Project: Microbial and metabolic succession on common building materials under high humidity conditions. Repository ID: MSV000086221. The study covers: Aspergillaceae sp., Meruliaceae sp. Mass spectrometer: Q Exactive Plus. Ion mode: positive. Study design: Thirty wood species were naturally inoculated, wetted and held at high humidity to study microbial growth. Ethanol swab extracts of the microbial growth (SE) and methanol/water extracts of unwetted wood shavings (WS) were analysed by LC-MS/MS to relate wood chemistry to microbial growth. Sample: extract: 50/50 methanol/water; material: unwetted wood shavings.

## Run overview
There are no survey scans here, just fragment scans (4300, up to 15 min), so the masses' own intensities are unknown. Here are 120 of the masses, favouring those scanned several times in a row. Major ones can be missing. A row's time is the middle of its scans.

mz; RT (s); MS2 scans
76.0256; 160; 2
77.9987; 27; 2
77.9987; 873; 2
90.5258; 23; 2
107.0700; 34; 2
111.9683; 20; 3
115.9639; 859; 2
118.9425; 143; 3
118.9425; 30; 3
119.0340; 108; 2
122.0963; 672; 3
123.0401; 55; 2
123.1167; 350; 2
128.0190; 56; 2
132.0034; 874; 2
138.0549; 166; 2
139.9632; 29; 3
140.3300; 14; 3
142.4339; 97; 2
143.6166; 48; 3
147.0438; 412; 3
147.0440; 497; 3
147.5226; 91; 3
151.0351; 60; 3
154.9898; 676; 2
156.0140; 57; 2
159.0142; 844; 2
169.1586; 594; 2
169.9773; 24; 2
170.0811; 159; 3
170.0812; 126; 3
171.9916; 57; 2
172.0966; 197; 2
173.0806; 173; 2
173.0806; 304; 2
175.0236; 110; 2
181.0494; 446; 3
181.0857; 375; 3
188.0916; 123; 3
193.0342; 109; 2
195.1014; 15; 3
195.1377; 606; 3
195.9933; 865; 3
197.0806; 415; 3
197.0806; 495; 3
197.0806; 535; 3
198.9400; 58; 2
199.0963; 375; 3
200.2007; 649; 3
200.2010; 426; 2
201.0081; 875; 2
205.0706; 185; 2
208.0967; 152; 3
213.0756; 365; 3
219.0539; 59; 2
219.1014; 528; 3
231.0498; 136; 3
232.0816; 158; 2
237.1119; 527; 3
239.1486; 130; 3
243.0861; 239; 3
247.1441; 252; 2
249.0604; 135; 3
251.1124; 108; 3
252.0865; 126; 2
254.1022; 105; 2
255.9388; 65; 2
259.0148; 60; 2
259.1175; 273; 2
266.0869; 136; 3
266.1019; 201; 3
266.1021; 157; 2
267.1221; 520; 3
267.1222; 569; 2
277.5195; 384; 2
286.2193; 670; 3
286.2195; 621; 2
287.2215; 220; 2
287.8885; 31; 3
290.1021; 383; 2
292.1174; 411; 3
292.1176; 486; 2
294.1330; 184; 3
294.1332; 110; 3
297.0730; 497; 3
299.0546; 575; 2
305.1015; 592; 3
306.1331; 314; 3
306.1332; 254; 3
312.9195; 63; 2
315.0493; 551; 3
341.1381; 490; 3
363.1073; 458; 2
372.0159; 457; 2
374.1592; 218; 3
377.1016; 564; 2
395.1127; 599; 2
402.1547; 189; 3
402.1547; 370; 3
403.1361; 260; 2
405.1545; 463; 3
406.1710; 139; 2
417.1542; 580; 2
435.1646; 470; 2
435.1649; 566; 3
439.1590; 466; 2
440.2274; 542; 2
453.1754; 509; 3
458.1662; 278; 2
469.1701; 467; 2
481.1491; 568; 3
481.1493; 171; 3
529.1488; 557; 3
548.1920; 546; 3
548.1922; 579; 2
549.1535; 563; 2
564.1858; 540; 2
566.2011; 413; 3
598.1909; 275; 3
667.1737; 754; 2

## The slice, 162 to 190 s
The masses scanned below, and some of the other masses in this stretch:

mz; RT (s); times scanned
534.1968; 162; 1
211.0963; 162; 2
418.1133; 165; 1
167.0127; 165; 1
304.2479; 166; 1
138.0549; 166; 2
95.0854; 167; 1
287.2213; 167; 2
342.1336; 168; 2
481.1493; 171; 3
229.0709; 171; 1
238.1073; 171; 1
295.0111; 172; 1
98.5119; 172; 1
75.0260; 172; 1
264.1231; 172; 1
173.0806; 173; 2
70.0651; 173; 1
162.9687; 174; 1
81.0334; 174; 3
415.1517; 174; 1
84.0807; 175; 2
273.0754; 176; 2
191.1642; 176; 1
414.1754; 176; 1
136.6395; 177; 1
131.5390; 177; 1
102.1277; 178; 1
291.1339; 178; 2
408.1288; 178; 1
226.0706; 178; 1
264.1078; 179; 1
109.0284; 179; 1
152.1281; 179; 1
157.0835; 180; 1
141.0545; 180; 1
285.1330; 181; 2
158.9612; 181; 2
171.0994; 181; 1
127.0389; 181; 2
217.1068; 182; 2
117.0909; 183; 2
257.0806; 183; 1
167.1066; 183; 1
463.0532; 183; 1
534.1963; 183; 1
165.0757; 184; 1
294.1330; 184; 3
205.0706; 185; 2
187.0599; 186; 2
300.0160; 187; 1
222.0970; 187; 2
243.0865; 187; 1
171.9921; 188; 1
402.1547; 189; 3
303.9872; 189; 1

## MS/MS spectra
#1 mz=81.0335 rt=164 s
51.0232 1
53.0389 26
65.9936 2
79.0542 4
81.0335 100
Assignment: The ion is C5H5O+.
Peaks: 53.0389 C4H5+ | 81.0335 C5H5O+ precursor

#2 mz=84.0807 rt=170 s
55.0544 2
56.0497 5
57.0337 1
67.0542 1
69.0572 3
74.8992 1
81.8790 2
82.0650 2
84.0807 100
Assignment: The ion is C5H10N+.
Peaks: 55.0544 C4H7+ | 56.0497 C3H6N+ | 67.0542 C5H7+ | 84.0807 C5H10N+ precursor

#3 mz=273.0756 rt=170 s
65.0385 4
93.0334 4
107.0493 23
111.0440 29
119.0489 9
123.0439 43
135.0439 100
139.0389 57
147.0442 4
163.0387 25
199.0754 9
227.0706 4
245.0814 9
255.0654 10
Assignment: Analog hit: Dihydrodaidzein | O=C1c2ccc(O)cc2OCC1c1ccc(O)cc1 | [M+H]+ | delta +15.9949 | +O. That gives C15H12O5 ([M+H]+). Suggests an extra oxygen (hydroxylated or oxidized form). Treat the relationship as a lead only.
Peaks: 93.0334 C6H5O+ | 107.0493 C7H7O+ | 111.0440 C6H7O2+ | 119.0489 C8H7O+ | 123.0439 C7H7O2+ | 135.0439 C8H7O2+ | 139.0389 C7H7O3+ | 147.0442 C9H7O2+ | 163.0387 C9H7O3+ | 199.0754 C13H11O2+ | 227.0706 C14H11O3+ | 245.0814 C14H13O4+ | 255.0654 C15H11O4+

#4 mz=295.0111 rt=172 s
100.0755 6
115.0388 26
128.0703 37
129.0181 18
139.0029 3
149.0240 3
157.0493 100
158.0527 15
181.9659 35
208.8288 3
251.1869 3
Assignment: Fragments with one fitting formula: 157.0493 C7H9O4+, 129.0181 C5H5O4+, 115.0388 C5H7O3+.

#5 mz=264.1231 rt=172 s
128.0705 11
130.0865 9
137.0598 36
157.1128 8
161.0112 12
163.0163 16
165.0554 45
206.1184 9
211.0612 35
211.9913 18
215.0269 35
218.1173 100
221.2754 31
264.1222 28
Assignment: Best ion formula, uncertain: C14H18NO4+.

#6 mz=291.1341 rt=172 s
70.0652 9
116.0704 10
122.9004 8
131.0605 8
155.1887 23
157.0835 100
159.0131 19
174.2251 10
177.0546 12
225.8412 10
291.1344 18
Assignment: Fragments with one fitting formula: 131.0605 C8H7N2+, 116.0704 C5H10NO2+, 70.0652 C4H8N+.

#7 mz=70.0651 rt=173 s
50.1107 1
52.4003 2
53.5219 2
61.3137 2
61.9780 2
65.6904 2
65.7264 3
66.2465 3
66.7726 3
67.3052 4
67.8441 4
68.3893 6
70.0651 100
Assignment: Best ion formula, uncertain: C4H8N+. May be an in-source fragment.

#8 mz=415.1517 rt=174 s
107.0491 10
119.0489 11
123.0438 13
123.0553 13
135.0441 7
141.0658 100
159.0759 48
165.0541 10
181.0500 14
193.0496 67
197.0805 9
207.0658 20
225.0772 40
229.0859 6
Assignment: Fragments with one fitting formula: 159.0759 C6H11N2O3+, 141.0658 C6H9N2O2+, 123.0553 C6H7N2O+, 123.0438 C7H7O2+, 107.0491 C7H7O+.

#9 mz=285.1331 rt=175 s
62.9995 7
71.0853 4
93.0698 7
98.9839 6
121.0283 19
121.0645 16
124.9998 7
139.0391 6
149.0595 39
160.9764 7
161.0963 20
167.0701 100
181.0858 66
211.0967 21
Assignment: Likely formula C14H20O6 ([M+H]+, ion C14H21O6+).
Peaks: 71.0853 C5H11+ | 93.0698 C7H9+ | 121.0283 C7H5O2+ | 121.0645 C8H9O+ | 139.0391 C7H7O3+ | 149.0595 C9H9O2+ | 161.0963 C11H13O+ | 167.0701 C9H11O3+ | 181.0858 C10H13O3+ | 211.0967 C11H15O4+

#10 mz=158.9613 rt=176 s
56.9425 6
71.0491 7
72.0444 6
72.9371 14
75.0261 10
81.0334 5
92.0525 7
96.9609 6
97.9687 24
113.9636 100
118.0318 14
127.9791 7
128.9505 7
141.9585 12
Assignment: Reads as salt cluster ion.

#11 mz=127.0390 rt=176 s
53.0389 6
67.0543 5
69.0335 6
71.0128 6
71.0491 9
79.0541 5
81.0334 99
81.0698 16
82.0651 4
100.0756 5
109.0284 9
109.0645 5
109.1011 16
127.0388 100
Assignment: The ion is C6H7O3+.
Peaks: 53.0389 C4H5+ | 69.0335 C4H5O+ | 71.0128 C3H3O2+ | 71.0491 C4H7O+ | 81.0334 C5H5O+ | 109.0284 C6H5O2+ | 127.0388 C6H7O3+ precursor

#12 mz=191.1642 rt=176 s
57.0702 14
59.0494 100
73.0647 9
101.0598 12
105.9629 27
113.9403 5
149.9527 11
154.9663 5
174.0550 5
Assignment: Likely formula C10H22O3 ([M+H]+, ion C10H23O3+).
Ranked candidates for C10H22O3 [M+H]+: 1-(1-butoxypropan-2-yloxy)propan-2-ol, CCCCOCC(C)OCC(C)O 0.18 | 2-(2-butoxypropoxy)propan-1-ol, CCCCOC(C)COC(C)CO 0.05 | not listed 0.77
Peaks: 57.0702 C4H9+ | 59.0494 C3H7O+ | 73.0647 C4H9O+ | 101.0598 C5H9O2+

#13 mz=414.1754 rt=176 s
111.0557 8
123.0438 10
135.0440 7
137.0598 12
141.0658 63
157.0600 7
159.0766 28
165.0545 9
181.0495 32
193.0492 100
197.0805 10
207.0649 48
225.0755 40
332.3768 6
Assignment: Fragments with one fitting formula: 159.0766 C6H11N2O3+, 157.0600 C6H9N2O3+, 141.0658 C6H9N2O2+, 137.0598 C8H9O2+, 123.0438 C7H7O2+, 111.0557 C5H7N2O+.

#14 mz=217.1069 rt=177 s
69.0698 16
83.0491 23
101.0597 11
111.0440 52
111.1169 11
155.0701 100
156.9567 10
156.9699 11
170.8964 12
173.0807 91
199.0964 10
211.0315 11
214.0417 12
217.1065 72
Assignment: [M+H]+ of C10H16O5; a weak lead is Lactone G (AA-DEG), O=C1CCCCC(=O)OCCOCCO1 or something close to it.
Ranked candidates: Lactone G (AA-DEG), O=C1CCCCC(=O)OCCOCCO1 as [M+H]+ 0.32 | bis(2-hydroxyethyl) hexanedioate, O=C(CCCCC(=O)OCCO)OCCO as [M+H-H2O]+ 0.07 | 6-[2-(2-hydroxyethoxy)ethoxy]-6-oxohexanoic acid, O=C(O)CCCCC(=O)OCCOCCO as [M+H-H2O]+ 0.06 | not listed 0.55
Peaks: 69.0698 C5H9+ | 83.0491 C5H7O+ | 101.0597 C5H9O2+ | 111.0440 C6H7O2+ | 111.1169 C8H15+ | 155.0701 C8H11O3+ | 173.0807 C8H13O4+ | 199.0964 C10H15O4+ | 217.1065 C10H17O5+ precursor

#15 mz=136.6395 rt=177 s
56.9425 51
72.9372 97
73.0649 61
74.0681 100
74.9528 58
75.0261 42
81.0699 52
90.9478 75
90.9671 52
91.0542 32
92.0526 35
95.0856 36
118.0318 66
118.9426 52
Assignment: Not annotated.

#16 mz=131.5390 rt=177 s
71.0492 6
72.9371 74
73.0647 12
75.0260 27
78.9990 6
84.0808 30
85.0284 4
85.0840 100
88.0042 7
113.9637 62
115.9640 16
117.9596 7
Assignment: Unknown.

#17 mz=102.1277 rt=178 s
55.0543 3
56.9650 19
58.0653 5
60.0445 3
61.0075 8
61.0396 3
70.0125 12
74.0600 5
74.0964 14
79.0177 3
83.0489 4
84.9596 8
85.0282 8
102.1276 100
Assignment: The ion is C6H16N+.

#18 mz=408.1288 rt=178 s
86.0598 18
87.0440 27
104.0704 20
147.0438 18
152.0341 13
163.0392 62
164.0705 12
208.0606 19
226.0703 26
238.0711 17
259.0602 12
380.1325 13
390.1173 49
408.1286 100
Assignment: The ion is C19H22NO9+.
Peaks: 86.0598 C4H8NO+ | 87.0440 C4H7O2+ | 104.0704 C4H10NO2+ | 147.0438 C9H7O2+ | 152.0341 C7H6NO3+ | 163.0392 C9H7O3+ | 164.0705 C9H10NO2+ | 208.0606 C10H10NO4+ | 226.0703 C10H12NO5+ | 238.0711 C11H12NO5+ | 259.0602 C14H11O5+ | 380.1325 C18H22NO8+ | 390.1173 C19H20NO8+ | 408.1286 C19H22NO9+ precursor

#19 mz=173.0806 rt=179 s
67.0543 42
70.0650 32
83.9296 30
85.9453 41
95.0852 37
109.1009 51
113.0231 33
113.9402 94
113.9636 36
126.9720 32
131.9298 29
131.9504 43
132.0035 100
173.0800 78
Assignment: Fragments with one fitting formula: 113.0231 C5H5O3+, 95.0852 C7H11+, 70.0650 C4H8N+, 67.0543 C5H7+.

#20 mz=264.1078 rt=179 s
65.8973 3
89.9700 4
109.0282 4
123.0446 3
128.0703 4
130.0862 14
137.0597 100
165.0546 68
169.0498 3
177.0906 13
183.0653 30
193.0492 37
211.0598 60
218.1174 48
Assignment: Best ion formula, uncertain: C10H18NO7+.
Peaks: 130.0862 C6H12NO2+ | 137.0597 C8H9O2+ | 165.0546 C9H9O3+ | 183.0653 C9H11O4+ | 193.0492 C10H9O4+ | 211.0598 C10H11O5+

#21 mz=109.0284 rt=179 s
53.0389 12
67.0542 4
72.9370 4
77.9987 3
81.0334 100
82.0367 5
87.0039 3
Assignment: The ion is C6H5O2+. May be an in-source fragment.
Peaks: 53.0389 C4H5+ | 81.0334 C5H5O+

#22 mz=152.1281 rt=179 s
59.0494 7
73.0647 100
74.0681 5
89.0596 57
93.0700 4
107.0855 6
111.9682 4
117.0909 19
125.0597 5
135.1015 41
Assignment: Tentatively 2-(2-Ethoxyethoxy)ethanol, CCOCCOCCO (C6H14O3, [M+NH4]+).
Ranked candidates for C6H14O3 [M+NH4]+: 2-(2-Ethoxyethoxy)ethanol, CCOCCOCCO 0.54 | not listed 0.46
Peaks: 59.0494 C3H7O+ | 73.0647 C4H9O+ | 89.0596 C4H9O2+ | 117.0909 C6H13O2+ | 135.1015 C6H15O3+

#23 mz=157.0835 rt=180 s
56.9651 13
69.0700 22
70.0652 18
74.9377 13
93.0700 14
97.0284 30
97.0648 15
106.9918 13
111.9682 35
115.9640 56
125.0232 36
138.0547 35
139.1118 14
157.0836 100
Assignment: Fragments with one fitting formula: 97.0284 C5H5O2+.

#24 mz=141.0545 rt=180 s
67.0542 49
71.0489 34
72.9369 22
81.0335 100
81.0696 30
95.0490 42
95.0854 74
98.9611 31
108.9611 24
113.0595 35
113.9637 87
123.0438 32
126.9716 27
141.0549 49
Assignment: Likely formula C7H8O3 ([M+H]+, ion C7H9O3+).
Peaks: 67.0542 C5H7+ | 71.0489 C4H7O+ | 81.0335 C5H5O+ | 95.0490 C6H7O+ | 113.0595 C6H9O2+ | 123.0438 C7H7O2+ | 141.0549 C7H9O3+ precursor

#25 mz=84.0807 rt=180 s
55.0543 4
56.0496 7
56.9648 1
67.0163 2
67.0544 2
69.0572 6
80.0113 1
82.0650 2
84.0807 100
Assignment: The ion is C5H10N+.
Peaks: 55.0543 C4H7+ | 56.0496 C3H6N+ | 67.0544 C5H7+ | 84.0807 C5H10N+ precursor

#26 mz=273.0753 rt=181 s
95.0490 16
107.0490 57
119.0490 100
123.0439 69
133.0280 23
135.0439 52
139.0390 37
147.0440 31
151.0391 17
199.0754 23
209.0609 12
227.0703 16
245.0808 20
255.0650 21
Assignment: Likely formula C15H12O5 ([M+H]+, ion C15H13O5+).
Peaks: 95.0490 C6H7O+ | 107.0490 C7H7O+ | 119.0490 C8H7O+ | 123.0439 C7H7O2+ | 133.0280 C8H5O2+ | 135.0439 C8H7O2+ | 139.0390 C7H7O3+ | 147.0440 C9H7O2+ | 151.0391 C8H7O3+ | 199.0754 C13H11O2+ | 227.0703 C14H11O3+ | 245.0808 C14H13O4+ | 255.0650 C15H11O4+

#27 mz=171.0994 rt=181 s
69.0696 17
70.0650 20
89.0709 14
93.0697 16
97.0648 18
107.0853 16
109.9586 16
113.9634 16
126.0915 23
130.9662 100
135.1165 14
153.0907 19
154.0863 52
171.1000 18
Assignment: Fragments with one fitting formula: 126.0915 C7H12NO+, 107.0853 C8H11+, 97.0648 C6H9O+, 69.0696 C5H9+.

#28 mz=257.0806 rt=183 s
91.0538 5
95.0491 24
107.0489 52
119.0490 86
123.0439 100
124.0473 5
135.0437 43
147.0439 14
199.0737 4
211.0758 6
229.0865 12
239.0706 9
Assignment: Likely formula C15H12O4 ([M+H]+, ion C15H13O4+).
Peaks: 91.0538 C7H7+ | 95.0491 C6H7O+ | 107.0489 C7H7O+ | 119.0490 C8H7O+ | 123.0439 C7H7O2+ | 135.0437 C8H7O2+ | 147.0439 C9H7O2+ | 211.0758 C14H11O2+ | 229.0865 C14H13O3+ | 239.0706 C15H11O3+

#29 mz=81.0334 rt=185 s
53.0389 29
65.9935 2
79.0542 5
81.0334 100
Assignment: The ion is C5H5O+. This scan alone may not settle the call.
Peaks: 53.0389 C4H5+ | 81.0334 C5H5O+ precursor

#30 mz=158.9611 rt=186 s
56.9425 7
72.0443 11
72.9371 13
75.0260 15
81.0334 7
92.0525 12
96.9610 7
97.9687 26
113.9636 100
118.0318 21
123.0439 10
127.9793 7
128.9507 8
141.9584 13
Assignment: Reads as inorganic or metal-containing ion.

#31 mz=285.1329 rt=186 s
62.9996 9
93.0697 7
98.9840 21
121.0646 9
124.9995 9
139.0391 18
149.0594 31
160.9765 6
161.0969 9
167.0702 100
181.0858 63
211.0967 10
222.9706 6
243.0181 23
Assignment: Likely formula C14H20O6 ([M+H]+, ion C14H21O6+).
Peaks: 93.0697 C7H9+ | 121.0646 C8H9O+ | 139.0391 C7H7O3+ | 149.0594 C9H9O2+ | 167.0702 C9H11O3+ | 181.0858 C10H13O3+ | 211.0967 C11H15O4+

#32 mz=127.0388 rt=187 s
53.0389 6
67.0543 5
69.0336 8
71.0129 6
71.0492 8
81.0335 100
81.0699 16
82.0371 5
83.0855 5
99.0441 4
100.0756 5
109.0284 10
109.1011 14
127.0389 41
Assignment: The ion is C6H7O3+. May be an in-source fragment.
Peaks: 53.0389 C4H5+ | 69.0336 C4H5O+ | 71.0129 C3H3O2+ | 71.0492 C4H7O+ | 81.0335 C5H5O+ | 99.0441 C5H7O2+ | 109.0284 C6H5O2+ | 127.0389 C6H7O3+ precursor

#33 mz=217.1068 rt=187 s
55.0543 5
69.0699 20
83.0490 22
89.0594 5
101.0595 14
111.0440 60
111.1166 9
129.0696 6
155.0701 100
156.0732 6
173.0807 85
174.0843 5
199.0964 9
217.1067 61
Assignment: The ion is C10H17O5+.
Peaks: 55.0543 C4H7+ | 69.0699 C5H9+ | 83.0490 C5H7O+ | 89.0594 C4H9O2+ | 101.0595 C5H9O2+ | 111.0440 C6H7O2+ | 111.1166 C8H15+ | 155.0701 C8H11O3+ | 173.0807 C8H13O4+ | 199.0964 C10H15O4+ | 217.1067 C10H17O5+ precursor

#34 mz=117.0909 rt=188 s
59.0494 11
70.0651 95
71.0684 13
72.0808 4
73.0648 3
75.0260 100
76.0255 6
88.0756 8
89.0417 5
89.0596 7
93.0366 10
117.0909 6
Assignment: Fragments with one fitting formula: 89.0596 C4H9O2+, 88.0756 C4H10NO+, 70.0651 C4H8N+, 59.0494 C3H7O+.

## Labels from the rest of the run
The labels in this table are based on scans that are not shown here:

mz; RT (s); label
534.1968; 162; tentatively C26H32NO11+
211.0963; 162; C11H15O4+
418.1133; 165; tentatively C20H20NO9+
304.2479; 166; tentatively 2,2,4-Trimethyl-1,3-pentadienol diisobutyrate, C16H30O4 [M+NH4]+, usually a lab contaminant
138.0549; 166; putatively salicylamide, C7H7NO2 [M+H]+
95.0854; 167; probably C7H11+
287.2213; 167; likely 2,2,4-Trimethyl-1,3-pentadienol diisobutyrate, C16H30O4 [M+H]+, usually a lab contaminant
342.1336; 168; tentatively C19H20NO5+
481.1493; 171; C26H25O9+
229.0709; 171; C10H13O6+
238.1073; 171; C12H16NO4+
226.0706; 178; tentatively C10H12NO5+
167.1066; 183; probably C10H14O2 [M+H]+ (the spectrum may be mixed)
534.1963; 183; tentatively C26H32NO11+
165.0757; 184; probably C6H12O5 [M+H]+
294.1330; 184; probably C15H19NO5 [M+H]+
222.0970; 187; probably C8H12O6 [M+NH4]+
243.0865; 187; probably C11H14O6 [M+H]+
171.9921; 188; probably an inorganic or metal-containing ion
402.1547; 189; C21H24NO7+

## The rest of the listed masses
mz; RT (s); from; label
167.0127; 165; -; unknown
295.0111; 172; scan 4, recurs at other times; unknown (perhaps background, or a peak's tail)
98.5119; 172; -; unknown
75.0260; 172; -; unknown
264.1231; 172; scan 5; tentatively C14H18NO4+
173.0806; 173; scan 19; unknown
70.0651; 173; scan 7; tentatively C4H8N+
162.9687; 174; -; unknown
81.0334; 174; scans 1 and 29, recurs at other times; C5H5O+ (perhaps background, or a peak's tail)
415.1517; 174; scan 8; unknown
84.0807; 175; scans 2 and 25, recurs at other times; C5H10N+ (perhaps background, or a peak's tail)
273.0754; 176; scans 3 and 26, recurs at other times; probably C15H12O5 [M+H]+ (perhaps background, or a peak's tail)
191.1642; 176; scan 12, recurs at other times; probably C10H22O3 [M+H]+ (perhaps background, or a peak's tail)
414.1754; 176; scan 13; unknown
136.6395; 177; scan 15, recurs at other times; unknown (perhaps background, or a peak's tail)
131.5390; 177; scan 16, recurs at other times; unknown (perhaps background, or a peak's tail)
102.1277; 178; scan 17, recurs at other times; probably C6H16N+ (perhaps background, or a peak's tail)
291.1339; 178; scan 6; unknown
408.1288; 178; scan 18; C19H22NO9+
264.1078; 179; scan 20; tentatively C10H18NO7+
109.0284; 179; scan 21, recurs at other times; C6H5O2+ (perhaps background, or a peak's tail)
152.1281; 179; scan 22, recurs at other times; tentatively 2-(2-Ethoxyethoxy)ethanol, C6H14O3 [M+NH4]+, usually a lab contaminant (perhaps background, or a peak's tail)
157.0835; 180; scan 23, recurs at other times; unknown (perhaps background, or a peak's tail)
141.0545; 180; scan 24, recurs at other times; probably C7H8O3 [M+H]+ (perhaps background, or a peak's tail)
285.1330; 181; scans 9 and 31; probably C14H20O6 [M+H]+
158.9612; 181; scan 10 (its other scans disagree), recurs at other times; probably a salt cluster ion (perhaps background, or a peak's tail)
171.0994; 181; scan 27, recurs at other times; unknown (perhaps background, or a peak's tail)
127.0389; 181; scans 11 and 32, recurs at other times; C6H7O3+ (perhaps background, or a peak's tail)
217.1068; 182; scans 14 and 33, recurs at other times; tentatively Lactone G (AA-DEG) or an isomer, C10H16O5 [M+H]+, usually a lab contaminant (perhaps background, or a peak's tail)
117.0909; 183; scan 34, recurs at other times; unknown (perhaps background, or a peak's tail)
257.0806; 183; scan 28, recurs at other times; probably C15H12O4 [M+H]+ (perhaps background, or a peak's tail)
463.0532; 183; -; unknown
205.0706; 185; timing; probably [M+H]+ of the molecule that gives 222.0970 (C8H12O6)
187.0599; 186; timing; probably [M+H-H2O]+ of the molecule that gives 222.0970 (C8H12O6)
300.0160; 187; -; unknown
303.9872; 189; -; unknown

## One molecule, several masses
- At 187 s, 3 masses probably come from one molecule, C8H12O6: 222.0970 [M+NH4]+, 205.0706 [M+H]+ and 187.0599 [M+H-H2O]+.